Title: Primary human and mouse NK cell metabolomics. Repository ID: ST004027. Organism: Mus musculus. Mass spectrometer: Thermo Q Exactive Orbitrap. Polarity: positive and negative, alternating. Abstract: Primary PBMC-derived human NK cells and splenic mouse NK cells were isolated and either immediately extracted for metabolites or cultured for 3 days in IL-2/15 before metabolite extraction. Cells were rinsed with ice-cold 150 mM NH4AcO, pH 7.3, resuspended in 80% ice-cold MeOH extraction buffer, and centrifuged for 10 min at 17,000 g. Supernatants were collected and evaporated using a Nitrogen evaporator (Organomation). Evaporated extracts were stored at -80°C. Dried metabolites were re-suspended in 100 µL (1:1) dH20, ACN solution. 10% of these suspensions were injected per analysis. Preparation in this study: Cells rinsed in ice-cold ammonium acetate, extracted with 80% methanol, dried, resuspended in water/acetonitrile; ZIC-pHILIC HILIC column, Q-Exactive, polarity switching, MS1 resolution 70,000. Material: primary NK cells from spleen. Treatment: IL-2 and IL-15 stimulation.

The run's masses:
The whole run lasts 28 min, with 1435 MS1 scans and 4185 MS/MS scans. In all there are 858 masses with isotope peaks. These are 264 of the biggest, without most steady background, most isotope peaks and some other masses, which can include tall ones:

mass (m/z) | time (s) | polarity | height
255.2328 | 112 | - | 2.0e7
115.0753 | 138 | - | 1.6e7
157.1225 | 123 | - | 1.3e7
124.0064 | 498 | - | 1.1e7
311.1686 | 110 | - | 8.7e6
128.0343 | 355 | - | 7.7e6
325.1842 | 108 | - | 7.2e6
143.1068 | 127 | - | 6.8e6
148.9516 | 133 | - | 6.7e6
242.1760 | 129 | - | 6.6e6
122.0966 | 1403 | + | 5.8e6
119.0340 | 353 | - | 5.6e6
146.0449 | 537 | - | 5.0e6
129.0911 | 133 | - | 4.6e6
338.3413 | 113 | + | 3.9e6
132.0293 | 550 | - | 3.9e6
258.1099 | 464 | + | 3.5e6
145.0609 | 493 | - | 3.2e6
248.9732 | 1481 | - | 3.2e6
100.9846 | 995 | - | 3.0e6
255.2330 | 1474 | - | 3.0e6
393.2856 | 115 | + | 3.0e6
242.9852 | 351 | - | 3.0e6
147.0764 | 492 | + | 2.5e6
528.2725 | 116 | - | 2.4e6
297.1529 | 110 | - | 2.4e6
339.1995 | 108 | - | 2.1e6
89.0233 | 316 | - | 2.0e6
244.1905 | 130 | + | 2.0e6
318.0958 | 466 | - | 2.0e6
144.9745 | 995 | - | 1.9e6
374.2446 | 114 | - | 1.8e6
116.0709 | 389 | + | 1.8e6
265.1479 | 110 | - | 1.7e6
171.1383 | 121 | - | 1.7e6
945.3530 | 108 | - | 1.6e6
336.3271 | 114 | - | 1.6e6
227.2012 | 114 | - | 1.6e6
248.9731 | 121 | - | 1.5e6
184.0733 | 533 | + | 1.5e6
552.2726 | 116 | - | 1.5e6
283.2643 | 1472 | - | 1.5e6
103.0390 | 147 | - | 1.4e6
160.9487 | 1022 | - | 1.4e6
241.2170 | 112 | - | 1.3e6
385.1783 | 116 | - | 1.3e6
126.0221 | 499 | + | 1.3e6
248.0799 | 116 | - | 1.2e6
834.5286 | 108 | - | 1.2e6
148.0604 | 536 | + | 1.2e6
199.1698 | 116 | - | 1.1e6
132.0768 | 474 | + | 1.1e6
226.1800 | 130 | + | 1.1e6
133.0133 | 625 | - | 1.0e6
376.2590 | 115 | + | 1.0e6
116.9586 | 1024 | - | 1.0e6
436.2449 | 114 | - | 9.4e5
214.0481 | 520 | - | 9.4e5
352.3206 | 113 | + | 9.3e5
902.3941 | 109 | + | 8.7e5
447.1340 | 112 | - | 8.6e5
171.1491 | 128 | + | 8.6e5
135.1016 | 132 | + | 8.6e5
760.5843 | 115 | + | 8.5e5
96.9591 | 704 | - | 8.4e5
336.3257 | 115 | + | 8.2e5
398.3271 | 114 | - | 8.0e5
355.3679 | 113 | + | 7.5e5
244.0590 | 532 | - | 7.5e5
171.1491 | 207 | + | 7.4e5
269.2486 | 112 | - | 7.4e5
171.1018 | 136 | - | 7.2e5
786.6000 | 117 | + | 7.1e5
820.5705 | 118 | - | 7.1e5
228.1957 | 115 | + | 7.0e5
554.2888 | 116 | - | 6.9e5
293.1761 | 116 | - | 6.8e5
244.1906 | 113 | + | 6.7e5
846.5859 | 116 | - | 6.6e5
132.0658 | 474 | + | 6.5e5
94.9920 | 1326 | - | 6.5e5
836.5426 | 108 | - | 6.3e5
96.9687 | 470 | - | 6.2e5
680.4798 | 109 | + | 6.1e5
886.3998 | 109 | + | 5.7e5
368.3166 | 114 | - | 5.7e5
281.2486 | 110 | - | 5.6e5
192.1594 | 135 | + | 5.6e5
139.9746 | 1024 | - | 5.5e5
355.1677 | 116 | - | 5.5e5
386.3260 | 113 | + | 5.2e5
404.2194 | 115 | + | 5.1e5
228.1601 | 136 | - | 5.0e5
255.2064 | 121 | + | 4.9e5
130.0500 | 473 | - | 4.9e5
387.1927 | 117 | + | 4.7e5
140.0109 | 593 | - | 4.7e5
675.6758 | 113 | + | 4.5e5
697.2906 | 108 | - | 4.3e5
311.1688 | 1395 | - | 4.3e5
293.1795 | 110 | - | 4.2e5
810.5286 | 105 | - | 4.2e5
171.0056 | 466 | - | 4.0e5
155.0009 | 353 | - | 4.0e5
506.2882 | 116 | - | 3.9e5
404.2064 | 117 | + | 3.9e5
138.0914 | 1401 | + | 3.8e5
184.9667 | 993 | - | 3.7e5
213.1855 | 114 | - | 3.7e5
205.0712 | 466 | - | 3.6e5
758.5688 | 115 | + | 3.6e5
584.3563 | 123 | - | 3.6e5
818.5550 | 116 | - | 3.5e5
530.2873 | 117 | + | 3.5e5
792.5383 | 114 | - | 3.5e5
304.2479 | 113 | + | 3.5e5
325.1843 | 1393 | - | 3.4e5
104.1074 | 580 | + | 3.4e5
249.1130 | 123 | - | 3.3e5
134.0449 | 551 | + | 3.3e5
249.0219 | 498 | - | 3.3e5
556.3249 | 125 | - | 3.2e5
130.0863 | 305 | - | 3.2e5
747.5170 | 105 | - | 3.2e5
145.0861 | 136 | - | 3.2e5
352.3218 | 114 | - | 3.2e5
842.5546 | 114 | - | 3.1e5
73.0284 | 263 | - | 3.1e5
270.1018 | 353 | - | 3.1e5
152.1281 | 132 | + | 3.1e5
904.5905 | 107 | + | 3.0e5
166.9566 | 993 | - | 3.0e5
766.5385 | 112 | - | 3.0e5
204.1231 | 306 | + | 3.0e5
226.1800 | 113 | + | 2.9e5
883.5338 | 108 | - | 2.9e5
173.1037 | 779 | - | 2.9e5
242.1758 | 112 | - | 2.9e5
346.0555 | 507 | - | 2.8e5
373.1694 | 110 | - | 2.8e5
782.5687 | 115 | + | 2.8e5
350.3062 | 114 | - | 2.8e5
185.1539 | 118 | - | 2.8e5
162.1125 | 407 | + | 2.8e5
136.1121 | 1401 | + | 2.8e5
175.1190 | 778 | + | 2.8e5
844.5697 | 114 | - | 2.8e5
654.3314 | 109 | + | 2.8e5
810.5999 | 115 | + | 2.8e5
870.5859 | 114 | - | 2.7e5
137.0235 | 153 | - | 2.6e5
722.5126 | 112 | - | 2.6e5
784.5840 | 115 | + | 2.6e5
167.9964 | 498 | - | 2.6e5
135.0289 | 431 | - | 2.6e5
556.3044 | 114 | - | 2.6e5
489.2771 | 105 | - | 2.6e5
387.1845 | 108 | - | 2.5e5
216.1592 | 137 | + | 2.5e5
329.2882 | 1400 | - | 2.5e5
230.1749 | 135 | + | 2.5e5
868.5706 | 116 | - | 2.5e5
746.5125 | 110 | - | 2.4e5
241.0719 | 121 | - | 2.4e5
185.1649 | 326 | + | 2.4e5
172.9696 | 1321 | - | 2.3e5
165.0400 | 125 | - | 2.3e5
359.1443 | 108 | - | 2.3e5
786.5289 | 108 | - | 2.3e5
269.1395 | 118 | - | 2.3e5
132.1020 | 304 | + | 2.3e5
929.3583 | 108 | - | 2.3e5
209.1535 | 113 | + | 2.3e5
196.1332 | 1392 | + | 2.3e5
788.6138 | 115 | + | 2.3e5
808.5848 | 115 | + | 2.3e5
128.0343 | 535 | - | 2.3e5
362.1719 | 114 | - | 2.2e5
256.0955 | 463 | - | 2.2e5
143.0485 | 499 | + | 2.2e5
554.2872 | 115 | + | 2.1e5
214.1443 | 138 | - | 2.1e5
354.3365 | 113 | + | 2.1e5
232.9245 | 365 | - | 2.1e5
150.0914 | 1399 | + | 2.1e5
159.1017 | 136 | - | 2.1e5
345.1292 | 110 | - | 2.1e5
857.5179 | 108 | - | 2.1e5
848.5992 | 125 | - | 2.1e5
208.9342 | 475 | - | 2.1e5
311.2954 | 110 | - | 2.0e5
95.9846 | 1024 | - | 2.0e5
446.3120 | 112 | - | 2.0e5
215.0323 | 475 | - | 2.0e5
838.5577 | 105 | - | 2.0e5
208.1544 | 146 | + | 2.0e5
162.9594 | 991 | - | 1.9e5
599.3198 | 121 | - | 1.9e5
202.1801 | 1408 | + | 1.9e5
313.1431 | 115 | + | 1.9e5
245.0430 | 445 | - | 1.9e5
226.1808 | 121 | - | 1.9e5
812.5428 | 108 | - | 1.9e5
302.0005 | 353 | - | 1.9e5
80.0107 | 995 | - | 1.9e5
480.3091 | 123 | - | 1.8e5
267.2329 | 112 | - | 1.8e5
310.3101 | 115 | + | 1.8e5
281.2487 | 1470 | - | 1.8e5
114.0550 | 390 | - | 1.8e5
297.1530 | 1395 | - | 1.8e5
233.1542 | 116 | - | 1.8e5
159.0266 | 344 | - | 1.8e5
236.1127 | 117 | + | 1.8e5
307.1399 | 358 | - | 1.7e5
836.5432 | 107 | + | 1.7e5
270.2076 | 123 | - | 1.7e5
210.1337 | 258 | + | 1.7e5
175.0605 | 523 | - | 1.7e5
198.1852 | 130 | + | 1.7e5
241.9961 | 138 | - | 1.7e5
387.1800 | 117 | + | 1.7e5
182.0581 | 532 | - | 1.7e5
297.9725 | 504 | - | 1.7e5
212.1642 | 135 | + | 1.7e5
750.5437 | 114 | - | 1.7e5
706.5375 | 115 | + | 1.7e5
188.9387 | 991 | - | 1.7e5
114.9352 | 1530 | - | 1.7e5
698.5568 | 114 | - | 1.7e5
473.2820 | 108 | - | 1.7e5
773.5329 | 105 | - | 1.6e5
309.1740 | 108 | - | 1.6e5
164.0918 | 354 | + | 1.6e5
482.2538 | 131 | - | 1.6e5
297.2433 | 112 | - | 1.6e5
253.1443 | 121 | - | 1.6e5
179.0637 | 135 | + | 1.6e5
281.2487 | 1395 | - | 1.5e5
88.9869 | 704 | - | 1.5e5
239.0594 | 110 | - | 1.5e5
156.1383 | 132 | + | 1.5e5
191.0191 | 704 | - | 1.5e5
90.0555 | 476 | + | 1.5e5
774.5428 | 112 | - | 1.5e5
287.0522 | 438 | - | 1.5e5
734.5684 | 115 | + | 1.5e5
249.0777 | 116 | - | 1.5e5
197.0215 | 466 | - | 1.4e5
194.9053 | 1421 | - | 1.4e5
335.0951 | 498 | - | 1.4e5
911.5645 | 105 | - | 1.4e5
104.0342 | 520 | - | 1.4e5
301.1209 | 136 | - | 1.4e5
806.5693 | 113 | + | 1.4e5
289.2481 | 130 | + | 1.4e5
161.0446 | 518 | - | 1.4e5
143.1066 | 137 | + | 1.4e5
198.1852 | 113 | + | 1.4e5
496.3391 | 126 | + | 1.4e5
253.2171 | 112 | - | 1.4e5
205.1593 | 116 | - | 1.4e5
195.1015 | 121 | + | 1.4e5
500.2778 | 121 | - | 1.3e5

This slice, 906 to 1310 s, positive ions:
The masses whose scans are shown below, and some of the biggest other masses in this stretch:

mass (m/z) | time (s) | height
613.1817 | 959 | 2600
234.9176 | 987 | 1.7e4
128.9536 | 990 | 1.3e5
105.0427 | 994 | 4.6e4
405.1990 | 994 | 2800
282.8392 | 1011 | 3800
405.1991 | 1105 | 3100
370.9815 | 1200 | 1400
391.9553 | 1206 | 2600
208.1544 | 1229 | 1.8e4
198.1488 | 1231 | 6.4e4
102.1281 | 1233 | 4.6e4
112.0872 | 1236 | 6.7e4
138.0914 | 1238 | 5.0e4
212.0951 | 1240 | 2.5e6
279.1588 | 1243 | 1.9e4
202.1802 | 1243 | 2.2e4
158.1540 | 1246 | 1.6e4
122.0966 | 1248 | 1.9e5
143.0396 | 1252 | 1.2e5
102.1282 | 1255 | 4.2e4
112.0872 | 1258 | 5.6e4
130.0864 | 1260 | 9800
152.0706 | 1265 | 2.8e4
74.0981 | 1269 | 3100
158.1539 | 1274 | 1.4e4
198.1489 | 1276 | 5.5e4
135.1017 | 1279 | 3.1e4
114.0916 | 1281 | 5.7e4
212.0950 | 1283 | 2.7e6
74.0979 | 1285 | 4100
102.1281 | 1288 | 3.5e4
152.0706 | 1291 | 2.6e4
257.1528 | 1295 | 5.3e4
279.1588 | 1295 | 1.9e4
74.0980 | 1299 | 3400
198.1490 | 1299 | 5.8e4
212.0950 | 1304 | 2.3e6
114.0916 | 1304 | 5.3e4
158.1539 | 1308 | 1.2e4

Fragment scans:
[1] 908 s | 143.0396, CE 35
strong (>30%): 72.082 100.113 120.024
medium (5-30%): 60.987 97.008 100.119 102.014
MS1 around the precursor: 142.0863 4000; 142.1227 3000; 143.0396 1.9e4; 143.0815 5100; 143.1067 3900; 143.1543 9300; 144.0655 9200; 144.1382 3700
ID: Unassigned. The spectrum may be mixed.

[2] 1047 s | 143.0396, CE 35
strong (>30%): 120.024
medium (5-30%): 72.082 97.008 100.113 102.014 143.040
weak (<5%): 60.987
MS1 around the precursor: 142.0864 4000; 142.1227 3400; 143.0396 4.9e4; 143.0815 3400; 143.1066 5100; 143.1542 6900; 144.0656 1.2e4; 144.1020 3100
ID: No annotation.

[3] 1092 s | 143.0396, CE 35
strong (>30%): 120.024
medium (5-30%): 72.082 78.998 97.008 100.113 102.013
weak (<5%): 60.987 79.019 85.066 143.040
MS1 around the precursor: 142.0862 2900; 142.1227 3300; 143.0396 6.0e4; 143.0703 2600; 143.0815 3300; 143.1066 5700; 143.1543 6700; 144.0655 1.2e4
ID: Unassigned.

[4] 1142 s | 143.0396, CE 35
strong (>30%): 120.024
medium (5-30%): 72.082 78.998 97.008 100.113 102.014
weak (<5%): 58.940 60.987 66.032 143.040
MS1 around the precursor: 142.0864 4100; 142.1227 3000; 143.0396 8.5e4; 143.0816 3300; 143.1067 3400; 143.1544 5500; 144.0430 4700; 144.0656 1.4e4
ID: Unassigned.

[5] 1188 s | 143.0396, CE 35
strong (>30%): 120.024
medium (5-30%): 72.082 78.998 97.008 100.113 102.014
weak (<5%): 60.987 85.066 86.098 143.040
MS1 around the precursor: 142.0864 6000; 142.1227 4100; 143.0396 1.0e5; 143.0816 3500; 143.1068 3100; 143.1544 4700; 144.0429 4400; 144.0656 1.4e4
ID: No confident match or formula.

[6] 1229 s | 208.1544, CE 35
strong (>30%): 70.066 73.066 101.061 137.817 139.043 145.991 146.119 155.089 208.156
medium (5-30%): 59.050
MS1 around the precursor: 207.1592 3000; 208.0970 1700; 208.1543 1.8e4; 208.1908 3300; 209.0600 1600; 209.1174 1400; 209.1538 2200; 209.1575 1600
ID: Ion formula C9H22NO4+; adduct and structure open. Another ion of the same compound would help confirm this.

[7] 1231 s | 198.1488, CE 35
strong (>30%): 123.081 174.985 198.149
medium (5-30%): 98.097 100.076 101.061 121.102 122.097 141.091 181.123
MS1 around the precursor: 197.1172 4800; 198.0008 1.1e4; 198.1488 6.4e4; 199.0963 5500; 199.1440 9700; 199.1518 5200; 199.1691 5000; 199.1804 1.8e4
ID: Assigned ions: 181.123 C11H17O2+, 141.091 C8H13O2+, 123.081 C8H11O+, 122.097 C8H12N+, 121.102 C9H13+, 101.061 C5H9O2+. Ion formula C11H20NO2+; adduct and structure open.

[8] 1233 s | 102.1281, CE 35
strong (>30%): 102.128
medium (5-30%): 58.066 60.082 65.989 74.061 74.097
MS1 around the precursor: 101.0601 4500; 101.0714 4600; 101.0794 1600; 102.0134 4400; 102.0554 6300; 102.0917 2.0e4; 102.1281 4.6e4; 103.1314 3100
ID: Peaks explained: 74.097 C4H12N+, 60.082 C3H10N+, 58.066 C3H8N+. Ion formula C6H16N+; adduct and structure open. Likely class: Organonitrogen compounds.

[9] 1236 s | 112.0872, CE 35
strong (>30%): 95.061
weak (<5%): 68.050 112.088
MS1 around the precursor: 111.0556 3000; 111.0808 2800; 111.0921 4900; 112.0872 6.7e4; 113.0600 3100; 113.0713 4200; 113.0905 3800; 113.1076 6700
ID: Histamine, NCCc1c[nH]cn1 or a close isomer (C5H9N3, [M+H]+). Likely class: Organonitrogen compounds.
Possible structures for C5H9N3 [M+H]+ (probability):
Histamine, NCCc1c[nH]cn1, p=0.48
none of these, p=0.52

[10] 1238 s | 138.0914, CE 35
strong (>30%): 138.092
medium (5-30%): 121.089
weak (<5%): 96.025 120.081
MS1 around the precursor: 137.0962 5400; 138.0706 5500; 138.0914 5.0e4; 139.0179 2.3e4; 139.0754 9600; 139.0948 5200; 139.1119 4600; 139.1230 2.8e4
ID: Ion formula C8H12NO+; adduct and structure open.
Possible structures for C8H11NO [M+H]+ (probability):
C=C1CC[N+]2([O-])CCC=C12 (in silico), p=0.07
N-(2,6-dimethylphenyl)hydroxylamine, Cc1cccc(C)c1NO, p=0.05
N,N-Dimethylaniline N-oxide, C[N+](C)([O-])c1ccccc1, p=0.04
none of these, p=0.84

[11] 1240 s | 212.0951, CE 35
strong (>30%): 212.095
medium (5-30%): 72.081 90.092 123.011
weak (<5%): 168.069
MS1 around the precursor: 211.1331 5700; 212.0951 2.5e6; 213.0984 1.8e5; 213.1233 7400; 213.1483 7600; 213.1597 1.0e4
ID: Peaks explained: 123.011 C3H7O3S+, 90.092 C4H12NO+, 72.081 C4H10N+. Ion formula C7H18NO4S+; adduct and structure open.

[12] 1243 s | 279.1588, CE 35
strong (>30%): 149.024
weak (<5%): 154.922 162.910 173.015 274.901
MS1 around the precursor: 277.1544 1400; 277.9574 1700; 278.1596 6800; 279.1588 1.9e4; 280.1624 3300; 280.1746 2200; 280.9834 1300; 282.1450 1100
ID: Ion formula C16H23O4+; adduct and structure open. Likely class: Benzene and substituted derivatives.

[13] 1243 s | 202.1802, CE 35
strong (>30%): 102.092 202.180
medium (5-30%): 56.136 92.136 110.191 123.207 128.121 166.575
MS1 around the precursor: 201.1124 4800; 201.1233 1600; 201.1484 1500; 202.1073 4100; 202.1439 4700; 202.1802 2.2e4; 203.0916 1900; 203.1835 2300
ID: Ion formula C11H24NO2+; adduct and structure open. A better scan would help confirm this.
Possible structures for C11H23NO2 [M+H]+ (probability):
4-Hydroxy-1-(2-hydroxyethyl)-2,2,6,6-tetramethylpiperidine, CC1(C)CC(O)CC(C)(C)N1CCO, p=0.36
none of these, p=0.64

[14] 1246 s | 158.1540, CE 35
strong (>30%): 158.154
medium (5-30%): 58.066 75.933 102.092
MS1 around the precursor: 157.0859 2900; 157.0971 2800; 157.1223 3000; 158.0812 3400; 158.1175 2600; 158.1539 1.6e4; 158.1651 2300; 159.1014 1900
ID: Assigned product ions: 102.092 C5H12NO+, 58.066 C3H8N+. Ion formula C9H20NO+; adduct and structure open.
Possible structures for C9H19NO [M+H]+ (probability):
2,2,6,6-Tetramethyl-4-piperidinol, CC1(C)CC(O)CC(C)(C)N1, p=0.14
2-ethyl-4,4,6-trimethyl-1,3-oxazinane, CCC1NC(C)(C)CC(C)O1, p=0.03
none of these, p=0.83

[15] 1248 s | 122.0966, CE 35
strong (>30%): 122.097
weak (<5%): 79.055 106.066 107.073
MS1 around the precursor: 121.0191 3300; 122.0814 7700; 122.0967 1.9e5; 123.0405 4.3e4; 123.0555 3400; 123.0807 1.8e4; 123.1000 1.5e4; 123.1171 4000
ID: Fragments: 106.066 C7H8N+, 79.055 C6H7+. Ion C8H12N+, likely [M+H]+ of C8H11N; structure open. Likely class: Pyridines and derivatives.
Possible structures for C8H11N [M+H]+ (probability):
2,4,6-Trimethylpyridine, Cc1cc(C)nc(C)c1, p=0.21
2,3,6-trimethylpyridine, Cc1ccc(C)c(C)n1, p=0.04
none of these, p=0.75

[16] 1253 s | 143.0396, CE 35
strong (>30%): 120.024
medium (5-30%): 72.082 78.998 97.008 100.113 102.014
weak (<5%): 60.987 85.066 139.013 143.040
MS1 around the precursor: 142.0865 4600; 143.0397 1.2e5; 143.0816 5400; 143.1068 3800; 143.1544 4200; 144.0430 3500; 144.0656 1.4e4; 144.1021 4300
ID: Not annotated.

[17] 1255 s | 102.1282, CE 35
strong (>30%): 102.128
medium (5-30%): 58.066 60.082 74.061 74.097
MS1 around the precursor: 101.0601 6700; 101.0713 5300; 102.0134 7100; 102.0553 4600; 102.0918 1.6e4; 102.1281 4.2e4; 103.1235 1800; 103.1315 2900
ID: Assigned ions: 74.097 C4H12N+, 60.082 C3H10N+, 58.066 C3H8N+. Ion formula C6H16N+; adduct and structure open. Likely class: Organonitrogen compounds.

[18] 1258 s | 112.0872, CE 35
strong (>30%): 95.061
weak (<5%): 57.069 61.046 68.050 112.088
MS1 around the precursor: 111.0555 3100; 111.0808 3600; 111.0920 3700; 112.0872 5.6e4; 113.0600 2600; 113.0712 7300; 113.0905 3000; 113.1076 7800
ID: Ion C5H10N3+, likely [M+H]+ of C5H9N3; structure open.
Possible structures for C5H9N3 [M+H]+ (probability):
Histamine, NCCc1c[nH]cn1, p=0.41
Betazole, NCCc1ccn[nH]1, p=0.05
none of these, p=0.54

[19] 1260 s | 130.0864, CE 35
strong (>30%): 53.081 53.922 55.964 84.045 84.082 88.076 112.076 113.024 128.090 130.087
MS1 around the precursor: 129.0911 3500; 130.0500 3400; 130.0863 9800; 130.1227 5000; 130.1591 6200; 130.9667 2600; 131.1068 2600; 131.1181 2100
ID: Fragments: 112.076 C6H10NO+, 88.076 C4H10NO+, 84.082 C5H10N+, 84.045 C4H6NO+. Ion C6H12NO2+, likely [M+H]+ of C6H11NO2; structure open.

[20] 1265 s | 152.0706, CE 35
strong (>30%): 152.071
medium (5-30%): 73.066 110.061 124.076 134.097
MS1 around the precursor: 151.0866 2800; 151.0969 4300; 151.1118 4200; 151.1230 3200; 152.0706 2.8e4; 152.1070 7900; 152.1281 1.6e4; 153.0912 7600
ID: Peaks explained: 124.076 C7H10NO+, 110.061 C6H8NO+. Ion formula C8H10NO2+; adduct and structure open.

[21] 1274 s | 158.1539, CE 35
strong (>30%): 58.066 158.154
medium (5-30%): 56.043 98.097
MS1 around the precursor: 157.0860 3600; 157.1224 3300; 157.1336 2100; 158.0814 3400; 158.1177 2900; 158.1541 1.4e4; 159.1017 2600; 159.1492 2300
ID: Peaks explained: 98.097 C6H12N+, 58.066 C3H8N+. Ion formula C9H20NO+; adduct and structure open.
Possible structures (probability):
2,2,6,6-Tetramethyl-4-piperidinol, CC1(C)CC(O)CC(C)(C)N1 as [M+H]+, p=0.17
1-(1,1-dimethylpiperidin-1-ium-2-yl)ethanol, CC(O)C1CCCC[N+]1(C)C as [M]+, p=0.07
1-(1,2-dimethylpyrrolidin-2-yl)propan-2-ol, CC(O)CC1(C)CCCN1C as [M+H]+, p=0.04
N-Methylsedridine, CC(O)CC1CCCCN1C as [M+H]+, p=0.04
none of these, p=0.68

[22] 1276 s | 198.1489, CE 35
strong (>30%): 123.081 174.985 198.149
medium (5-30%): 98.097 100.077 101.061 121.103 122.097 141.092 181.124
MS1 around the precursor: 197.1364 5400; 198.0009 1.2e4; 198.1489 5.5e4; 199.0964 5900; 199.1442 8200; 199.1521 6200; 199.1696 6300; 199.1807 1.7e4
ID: Fragments: 181.124 C11H17O2+, 123.081 C8H11O+, 122.097 C8H12N+, 121.103 C9H13+, 101.061 C5H9O2+, 100.077 C5H10NO+. Ion C11H20NO2+, likely [M+H]+ of C11H19NO2; structure open.

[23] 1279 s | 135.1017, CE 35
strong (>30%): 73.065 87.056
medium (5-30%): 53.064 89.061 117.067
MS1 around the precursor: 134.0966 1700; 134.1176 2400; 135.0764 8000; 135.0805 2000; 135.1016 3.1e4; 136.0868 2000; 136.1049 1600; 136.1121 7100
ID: Assigned ions: 89.061 C4H9O2+, 73.065 C4H9O+. Ion C6H15O3+, likely [M+H]+ of C6H14O3; structure open. Likely class: Organooxygen compounds.
Possible structures for C6H14O3 [M+H]+ (probability):
2-(2-Ethoxyethoxy)ethanol, CCOCCOCCO, p=0.49
none of these, p=0.51

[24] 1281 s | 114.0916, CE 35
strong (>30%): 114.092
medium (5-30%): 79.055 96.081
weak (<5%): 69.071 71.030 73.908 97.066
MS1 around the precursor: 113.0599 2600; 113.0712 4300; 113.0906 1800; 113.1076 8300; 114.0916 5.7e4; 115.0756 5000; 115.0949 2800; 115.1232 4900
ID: Assigned product ions: 97.066 C6H9O+, 96.081 C6H10N+, 79.055 C6H7+, 69.071 C5H9+. Ion formula C6H12NO+; adduct and structure open.

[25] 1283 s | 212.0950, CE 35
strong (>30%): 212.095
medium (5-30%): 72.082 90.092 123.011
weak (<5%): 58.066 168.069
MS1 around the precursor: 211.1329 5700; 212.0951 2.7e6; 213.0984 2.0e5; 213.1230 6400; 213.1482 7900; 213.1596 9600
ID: Assigned ions: 168.069 C5H14NO3S+, 123.011 C3H7O3S+, 90.092 C4H12NO+, 72.082 C4H10N+, 58.066 C3H8N+. Ion formula C7H18NO4S+; adduct and structure open. Likely class: Organic sulfonic acids and derivatives.

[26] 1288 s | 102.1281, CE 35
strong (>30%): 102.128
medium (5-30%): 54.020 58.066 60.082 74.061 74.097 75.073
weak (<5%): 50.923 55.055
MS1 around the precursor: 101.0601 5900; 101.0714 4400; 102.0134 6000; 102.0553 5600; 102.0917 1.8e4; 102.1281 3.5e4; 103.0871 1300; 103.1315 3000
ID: Assigned ions: 60.082 C3H10N+, 58.066 C3H8N+. Ion formula C6H16N+; adduct and structure open. Likely class: Organonitrogen compounds.

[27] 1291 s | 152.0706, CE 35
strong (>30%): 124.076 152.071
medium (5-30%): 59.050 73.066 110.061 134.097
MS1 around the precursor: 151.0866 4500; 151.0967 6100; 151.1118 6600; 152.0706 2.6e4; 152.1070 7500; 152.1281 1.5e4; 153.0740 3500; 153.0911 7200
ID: Assigned product ions: 124.076 C7H10NO+, 110.061 C6H8NO+, 59.050 C3H7O+. Ion formula C8H10NO2+; adduct and structure open.
Possible structures for C8H9NO2 [M+H]+ (probability):
Acetaminophen, CC(=O)Nc1ccc(O)cc1, p=0.13
none of these, p=0.87

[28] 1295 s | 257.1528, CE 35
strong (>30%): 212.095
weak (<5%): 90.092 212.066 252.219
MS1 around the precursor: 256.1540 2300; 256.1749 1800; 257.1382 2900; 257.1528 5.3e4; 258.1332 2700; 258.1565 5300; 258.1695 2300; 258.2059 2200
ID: Ion formula probably C12H21N2O4+. Another ion of the same compound would help confirm this. Some main peaks are unassigned, so the spectrum may be mixed.

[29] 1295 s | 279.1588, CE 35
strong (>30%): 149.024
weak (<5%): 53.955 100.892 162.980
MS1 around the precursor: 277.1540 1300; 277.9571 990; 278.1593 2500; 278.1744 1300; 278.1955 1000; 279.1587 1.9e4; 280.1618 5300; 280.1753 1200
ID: Ion formula C16H23O4+; adduct and structure open. Likely class: Benzene and substituted derivatives.

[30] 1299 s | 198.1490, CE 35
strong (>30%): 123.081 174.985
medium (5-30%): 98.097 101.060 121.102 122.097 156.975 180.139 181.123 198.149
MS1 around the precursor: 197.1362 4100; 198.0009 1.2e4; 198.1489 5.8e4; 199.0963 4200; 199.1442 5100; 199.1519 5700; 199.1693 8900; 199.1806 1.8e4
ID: Fragment formulas: 181.123 C11H17O2+, 123.081 C8H11O+, 122.097 C8H12N+, 121.102 C9H13+. Ion formula C11H20NO2+; adduct and structure open.

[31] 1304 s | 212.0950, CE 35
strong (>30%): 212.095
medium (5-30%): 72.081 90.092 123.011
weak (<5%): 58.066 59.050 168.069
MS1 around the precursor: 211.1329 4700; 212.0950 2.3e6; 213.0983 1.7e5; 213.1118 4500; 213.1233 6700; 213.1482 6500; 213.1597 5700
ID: Ion formula C7H18NO4S+; adduct and structure open. Likely class: Organic sulfonic acids and derivatives.

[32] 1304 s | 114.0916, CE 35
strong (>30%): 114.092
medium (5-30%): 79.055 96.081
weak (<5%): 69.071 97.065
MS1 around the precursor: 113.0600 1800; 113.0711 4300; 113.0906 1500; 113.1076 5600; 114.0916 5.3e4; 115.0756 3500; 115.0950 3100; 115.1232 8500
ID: Ion C6H12NO+, likely [M+H]+ of C6H11NO; structure open.
Possible structures for C6H11NO [M+H]+ (probability):
Caprolactam, OC1=NCCCCC1, p=0.36
none of these, p=0.64

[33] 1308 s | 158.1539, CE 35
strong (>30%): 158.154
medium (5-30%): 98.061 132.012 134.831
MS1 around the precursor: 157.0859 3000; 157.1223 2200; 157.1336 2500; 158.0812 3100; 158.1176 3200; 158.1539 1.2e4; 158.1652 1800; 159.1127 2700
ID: Ion formula probably C9H20NO+.

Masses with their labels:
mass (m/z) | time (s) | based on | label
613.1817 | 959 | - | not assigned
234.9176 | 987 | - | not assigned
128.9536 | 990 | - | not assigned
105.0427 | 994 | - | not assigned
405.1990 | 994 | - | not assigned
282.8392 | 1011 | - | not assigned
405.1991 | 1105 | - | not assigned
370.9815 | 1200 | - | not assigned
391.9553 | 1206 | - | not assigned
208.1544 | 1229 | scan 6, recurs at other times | probably C9H22NO4+ (perhaps background, or a peak's tail)
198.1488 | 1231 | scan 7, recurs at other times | C11H20NO2+ (perhaps background, or a peak's tail)
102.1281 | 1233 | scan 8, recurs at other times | C6H16N+ (perhaps background, or a peak's tail)
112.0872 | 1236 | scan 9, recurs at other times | Histamine or an isomer, C5H9N3 [M+H]+ (perhaps background, or a peak's tail)
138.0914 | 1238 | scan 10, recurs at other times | C8H12NO+ (perhaps background, or a peak's tail)
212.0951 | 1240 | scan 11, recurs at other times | C7H18NO4S+ (perhaps background, or a peak's tail)
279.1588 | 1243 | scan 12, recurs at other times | C16H23O4+ (perhaps background, or a peak's tail)
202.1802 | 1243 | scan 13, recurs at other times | probably C11H24NO2+ (perhaps background, or a peak's tail)
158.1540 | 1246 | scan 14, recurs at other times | C9H20NO+ (perhaps background, or a peak's tail)
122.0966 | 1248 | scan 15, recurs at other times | probably C8H11N [M+H]+ (perhaps background, or a peak's tail)
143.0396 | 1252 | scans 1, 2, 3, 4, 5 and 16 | not assigned
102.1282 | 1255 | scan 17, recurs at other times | C6H16N+ (perhaps background, or a peak's tail)
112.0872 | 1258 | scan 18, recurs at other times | probably C5H9N3 [M+H]+ (perhaps background, or a peak's tail)
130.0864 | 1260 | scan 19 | probably C6H11NO2 [M+H]+
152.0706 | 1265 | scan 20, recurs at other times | probably C8H10NO2+ (perhaps background, or a peak's tail)
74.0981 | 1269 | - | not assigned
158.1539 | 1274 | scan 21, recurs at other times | C9H20NO+ (perhaps background, or a peak's tail)
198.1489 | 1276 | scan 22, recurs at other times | probably C11H19NO2 [M+H]+ (perhaps background, or a peak's tail)
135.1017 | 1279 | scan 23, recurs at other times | probably C6H14O3 [M+H]+ (perhaps background, or a peak's tail)
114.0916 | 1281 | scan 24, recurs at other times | C6H12NO+ (perhaps background, or a peak's tail)
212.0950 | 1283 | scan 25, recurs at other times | C7H18NO4S+ (perhaps background, or a peak's tail)
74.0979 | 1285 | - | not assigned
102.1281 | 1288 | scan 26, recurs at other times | C6H16N+ (perhaps background, or a peak's tail)
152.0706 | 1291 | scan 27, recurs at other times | C8H10NO2+ (perhaps background, or a peak's tail)
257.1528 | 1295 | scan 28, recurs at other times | tentatively C12H21N2O4+ (the spectrum may be mixed) (perhaps background, or a peak's tail)
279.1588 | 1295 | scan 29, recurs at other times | C16H23O4+ (perhaps background, or a peak's tail)
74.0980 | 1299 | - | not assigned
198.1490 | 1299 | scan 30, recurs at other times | C11H20NO2+ (perhaps background, or a peak's tail)
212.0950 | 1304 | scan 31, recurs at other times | C7H18NO4S+ (perhaps background, or a peak's tail)
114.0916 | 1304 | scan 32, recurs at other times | probably C6H11NO [M+H]+ (perhaps background, or a peak's tail)
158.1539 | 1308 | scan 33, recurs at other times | tentatively C9H20NO+ (perhaps background, or a peak's tail)